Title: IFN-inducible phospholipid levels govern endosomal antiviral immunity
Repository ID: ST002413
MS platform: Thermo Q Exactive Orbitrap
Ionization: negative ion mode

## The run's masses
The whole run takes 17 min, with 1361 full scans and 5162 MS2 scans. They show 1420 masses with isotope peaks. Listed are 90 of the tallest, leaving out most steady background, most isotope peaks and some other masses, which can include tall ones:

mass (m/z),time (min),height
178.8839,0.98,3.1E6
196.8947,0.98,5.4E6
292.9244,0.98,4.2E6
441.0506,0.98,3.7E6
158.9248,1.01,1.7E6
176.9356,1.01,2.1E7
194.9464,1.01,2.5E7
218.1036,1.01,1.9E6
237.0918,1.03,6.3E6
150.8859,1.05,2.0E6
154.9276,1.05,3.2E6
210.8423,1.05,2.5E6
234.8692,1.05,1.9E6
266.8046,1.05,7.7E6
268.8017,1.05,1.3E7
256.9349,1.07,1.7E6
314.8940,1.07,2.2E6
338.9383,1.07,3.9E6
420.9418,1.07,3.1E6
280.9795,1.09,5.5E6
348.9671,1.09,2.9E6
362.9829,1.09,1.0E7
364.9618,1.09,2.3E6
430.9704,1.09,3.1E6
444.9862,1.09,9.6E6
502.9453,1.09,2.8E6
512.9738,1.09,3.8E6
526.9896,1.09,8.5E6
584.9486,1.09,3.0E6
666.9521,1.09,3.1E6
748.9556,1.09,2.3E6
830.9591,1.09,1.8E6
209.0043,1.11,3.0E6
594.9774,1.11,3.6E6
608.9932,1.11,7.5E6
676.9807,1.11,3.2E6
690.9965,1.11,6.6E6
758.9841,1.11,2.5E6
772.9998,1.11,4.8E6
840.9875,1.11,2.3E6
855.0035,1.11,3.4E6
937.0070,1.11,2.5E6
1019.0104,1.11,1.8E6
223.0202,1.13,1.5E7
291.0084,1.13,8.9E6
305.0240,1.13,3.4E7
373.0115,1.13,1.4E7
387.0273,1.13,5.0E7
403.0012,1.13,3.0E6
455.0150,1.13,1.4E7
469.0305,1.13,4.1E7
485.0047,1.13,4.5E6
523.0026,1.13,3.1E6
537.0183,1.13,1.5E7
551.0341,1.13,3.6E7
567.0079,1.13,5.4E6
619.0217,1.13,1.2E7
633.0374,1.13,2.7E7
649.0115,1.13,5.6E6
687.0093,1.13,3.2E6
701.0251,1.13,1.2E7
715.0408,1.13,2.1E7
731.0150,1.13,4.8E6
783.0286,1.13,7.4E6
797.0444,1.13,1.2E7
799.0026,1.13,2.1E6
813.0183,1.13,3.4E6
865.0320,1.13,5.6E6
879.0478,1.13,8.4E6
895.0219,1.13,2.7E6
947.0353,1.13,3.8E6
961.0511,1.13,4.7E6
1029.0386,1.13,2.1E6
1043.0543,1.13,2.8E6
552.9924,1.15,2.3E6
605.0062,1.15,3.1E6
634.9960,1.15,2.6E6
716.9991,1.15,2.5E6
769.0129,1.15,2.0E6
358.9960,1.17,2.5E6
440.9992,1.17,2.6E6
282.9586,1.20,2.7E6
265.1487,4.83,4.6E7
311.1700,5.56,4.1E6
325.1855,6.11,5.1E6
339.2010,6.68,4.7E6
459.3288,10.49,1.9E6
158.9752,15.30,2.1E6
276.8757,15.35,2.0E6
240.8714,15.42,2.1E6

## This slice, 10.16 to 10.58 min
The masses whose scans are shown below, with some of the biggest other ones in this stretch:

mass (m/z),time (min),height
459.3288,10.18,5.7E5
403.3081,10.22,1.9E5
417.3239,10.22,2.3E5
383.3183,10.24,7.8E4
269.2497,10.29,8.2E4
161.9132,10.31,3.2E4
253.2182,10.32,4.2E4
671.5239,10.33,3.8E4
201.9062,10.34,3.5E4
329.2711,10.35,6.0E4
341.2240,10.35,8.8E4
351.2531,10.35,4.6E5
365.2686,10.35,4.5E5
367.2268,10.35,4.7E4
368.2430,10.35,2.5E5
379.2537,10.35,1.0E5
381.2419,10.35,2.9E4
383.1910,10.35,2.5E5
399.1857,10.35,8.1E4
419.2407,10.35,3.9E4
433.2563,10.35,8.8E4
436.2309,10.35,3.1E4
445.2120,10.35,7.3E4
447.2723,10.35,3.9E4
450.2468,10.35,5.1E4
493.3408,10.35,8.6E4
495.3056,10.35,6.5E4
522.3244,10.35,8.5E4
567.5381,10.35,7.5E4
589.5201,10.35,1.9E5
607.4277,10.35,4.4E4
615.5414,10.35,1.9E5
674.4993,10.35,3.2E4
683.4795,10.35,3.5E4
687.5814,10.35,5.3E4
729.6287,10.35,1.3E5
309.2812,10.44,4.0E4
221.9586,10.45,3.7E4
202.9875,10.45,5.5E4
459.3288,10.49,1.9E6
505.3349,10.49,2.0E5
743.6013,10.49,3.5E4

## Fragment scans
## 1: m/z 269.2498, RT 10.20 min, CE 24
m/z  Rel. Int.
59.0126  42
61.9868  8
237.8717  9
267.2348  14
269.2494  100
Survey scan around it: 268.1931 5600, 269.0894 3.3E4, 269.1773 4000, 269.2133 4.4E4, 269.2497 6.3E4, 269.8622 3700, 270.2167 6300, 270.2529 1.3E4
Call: Ion formula C17H33O2-; adduct and structure open.
Peak formulas, by exact mass:
  269.2494 = C17H33O2- (precursor)
  59.0126 = C2H3O2-

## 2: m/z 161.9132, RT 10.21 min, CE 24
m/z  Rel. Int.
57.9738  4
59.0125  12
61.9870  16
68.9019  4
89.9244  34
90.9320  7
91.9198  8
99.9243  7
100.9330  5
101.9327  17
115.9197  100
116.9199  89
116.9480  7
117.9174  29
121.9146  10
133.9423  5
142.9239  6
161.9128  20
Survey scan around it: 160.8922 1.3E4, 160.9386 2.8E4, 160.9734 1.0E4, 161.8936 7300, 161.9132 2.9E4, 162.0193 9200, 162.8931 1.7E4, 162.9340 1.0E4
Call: Likely inorganic or metal-containing ion. The spectrum may be mixed.

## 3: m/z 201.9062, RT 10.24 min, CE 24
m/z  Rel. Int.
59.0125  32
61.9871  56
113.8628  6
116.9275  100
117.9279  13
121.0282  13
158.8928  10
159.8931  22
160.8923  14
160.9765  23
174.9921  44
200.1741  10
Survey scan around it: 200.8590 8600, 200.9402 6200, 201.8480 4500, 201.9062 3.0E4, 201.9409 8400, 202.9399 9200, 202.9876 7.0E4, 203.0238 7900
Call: Likely inorganic or metal-containing ion.

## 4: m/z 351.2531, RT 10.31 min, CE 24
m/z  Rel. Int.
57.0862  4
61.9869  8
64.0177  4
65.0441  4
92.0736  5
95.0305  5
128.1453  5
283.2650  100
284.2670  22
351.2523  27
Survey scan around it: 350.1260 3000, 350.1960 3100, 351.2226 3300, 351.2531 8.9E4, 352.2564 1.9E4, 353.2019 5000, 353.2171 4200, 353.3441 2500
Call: Tentative composition C21H35O4-.

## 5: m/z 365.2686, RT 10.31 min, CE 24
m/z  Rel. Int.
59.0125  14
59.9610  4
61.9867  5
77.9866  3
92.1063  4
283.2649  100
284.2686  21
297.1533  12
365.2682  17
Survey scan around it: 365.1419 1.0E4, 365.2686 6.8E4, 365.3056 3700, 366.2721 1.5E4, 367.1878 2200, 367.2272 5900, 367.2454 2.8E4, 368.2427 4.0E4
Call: Candidate ion formulas, none certain: C22H37O4-, score 0.72. Top candidate: [M-H]- of C22H38O4. Under C22H37O4-: fragments: 283.2649 C18H35O2-, 59.0125 C2H3O2-. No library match.

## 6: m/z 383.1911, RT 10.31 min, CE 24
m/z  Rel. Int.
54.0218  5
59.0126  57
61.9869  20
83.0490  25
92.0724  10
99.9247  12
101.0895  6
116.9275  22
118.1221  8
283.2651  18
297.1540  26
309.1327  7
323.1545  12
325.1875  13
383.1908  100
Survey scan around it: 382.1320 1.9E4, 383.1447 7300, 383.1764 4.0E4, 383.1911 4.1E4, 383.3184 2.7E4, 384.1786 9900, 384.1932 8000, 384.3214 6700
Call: No confident formula. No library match. The spectrum may be mixed.

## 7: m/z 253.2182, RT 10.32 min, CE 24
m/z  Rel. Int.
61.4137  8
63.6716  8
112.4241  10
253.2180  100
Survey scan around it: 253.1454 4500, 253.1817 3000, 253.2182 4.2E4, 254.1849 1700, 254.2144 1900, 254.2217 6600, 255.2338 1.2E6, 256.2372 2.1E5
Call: Tentative composition C16H29O2-. May be an in-source fragment.

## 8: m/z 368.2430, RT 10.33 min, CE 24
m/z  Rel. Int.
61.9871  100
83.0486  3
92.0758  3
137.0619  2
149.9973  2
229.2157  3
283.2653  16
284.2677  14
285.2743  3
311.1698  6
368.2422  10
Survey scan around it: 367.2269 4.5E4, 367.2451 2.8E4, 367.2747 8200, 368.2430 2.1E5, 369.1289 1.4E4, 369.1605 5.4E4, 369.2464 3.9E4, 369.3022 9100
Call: Candidate ion formulas, none certain: C20H34NO5-, score 0.59. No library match.

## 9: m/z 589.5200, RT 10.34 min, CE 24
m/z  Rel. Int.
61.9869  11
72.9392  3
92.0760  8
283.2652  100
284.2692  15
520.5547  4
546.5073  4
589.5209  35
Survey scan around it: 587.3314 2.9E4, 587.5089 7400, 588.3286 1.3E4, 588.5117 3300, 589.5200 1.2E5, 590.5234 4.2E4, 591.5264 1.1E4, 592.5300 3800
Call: Ion formula C36H70NaO4-; adduct and structure open. Another ion of the same compound would help confirm this.
Peak formulas, by exact mass:
  589.5209 = C36H70NaO4- (precursor)
  283.2652 = C18H35O2-

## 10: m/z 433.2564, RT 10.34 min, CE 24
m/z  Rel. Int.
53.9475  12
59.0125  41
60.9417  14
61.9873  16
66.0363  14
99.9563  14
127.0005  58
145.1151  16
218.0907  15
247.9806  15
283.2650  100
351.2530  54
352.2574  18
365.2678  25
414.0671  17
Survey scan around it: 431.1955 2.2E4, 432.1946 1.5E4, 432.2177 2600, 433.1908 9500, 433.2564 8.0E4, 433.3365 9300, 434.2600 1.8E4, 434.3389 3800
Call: No confident formula. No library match.

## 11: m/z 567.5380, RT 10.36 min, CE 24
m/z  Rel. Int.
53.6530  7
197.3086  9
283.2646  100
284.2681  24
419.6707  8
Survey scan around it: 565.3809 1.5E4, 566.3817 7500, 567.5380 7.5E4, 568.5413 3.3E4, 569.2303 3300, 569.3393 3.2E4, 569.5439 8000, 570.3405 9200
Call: Ion formula C36H71O4-; adduct and structure open.
Peak formulas, by exact mass:
  283.2646 = C18H35O2-

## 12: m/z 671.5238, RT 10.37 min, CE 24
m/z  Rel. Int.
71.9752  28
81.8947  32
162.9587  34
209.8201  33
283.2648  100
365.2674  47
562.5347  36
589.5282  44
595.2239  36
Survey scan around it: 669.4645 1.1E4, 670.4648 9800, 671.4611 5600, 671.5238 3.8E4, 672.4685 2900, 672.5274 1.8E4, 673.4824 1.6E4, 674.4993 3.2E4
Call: Likely inorganic or metal-containing ion.

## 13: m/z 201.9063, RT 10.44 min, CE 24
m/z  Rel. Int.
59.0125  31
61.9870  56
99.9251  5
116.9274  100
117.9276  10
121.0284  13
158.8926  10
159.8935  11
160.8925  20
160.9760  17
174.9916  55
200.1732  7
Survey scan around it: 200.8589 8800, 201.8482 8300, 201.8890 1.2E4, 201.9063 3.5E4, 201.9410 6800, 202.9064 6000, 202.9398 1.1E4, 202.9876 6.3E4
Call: Likely inorganic or metal-containing ion. The spectrum may be mixed.

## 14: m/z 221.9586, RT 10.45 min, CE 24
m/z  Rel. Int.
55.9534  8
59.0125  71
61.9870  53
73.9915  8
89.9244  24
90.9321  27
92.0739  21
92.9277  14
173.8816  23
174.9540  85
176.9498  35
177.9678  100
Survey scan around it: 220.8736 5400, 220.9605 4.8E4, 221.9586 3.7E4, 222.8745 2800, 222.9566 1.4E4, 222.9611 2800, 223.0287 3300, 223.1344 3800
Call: Likely inorganic or metal-containing ion.

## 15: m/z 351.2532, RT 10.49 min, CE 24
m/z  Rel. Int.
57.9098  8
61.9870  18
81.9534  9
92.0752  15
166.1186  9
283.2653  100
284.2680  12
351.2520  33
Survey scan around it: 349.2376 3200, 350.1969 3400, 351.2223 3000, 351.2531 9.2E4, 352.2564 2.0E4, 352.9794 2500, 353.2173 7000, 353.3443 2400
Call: Tentative composition C21H35O4-.

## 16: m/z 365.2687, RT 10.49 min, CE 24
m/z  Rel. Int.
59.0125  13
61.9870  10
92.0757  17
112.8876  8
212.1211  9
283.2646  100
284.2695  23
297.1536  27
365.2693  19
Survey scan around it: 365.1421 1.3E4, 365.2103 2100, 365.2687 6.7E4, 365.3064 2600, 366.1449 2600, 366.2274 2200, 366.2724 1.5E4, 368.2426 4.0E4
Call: Candidate ion formulas, none certain: C22H37O4-, score 0.35. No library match.

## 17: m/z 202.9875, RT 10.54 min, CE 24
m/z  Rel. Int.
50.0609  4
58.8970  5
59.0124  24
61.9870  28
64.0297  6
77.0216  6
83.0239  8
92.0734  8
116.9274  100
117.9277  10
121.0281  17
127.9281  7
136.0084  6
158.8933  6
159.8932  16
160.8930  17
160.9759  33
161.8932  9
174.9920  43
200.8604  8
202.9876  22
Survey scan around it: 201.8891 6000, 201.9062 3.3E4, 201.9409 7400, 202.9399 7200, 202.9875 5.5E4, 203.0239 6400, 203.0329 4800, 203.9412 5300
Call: Precursor loses CO to 174.9920, C2H2O to 160.9759. No confident formula. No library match.

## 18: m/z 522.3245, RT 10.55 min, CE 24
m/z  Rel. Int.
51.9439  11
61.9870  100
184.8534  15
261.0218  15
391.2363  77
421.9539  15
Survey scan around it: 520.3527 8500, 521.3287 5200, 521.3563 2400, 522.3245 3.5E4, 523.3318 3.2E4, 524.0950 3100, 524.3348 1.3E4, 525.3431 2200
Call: No confident formula. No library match.

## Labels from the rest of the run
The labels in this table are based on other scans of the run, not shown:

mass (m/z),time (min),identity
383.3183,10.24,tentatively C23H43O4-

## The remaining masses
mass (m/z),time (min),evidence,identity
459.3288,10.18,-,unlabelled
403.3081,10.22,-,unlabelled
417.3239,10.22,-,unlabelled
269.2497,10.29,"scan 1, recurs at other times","C17H33O2- (perhaps background, or a peak's tail)"
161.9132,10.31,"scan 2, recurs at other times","probably an inorganic or metal-containing ion (perhaps background, or a peak's tail)"
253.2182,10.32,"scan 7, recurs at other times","tentatively C16H29O2- (perhaps background, or a peak's tail)"
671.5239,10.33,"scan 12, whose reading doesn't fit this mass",unlabelled
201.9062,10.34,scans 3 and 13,probably an inorganic or metal-containing ion
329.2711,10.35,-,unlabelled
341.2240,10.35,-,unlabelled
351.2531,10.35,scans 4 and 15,tentatively C21H35O4-
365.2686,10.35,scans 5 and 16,unlabelled
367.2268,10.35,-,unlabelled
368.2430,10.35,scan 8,unlabelled
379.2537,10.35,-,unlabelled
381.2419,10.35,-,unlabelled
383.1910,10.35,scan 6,unlabelled
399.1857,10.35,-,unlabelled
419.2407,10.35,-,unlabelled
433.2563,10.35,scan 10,unlabelled
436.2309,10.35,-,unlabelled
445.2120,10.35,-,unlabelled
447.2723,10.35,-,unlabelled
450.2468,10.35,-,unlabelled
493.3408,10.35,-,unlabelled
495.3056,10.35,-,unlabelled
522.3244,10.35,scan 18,unlabelled
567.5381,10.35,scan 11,C36H71O4-
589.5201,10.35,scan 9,probably C36H70NaO4-
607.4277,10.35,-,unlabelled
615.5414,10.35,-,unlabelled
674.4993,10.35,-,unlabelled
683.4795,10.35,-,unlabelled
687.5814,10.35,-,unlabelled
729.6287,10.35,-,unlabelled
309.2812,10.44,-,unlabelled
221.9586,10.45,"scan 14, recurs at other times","probably an inorganic or metal-containing ion (perhaps background, or a peak's tail)"
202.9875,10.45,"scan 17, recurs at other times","unlabelled (perhaps background, or a peak's tail)"
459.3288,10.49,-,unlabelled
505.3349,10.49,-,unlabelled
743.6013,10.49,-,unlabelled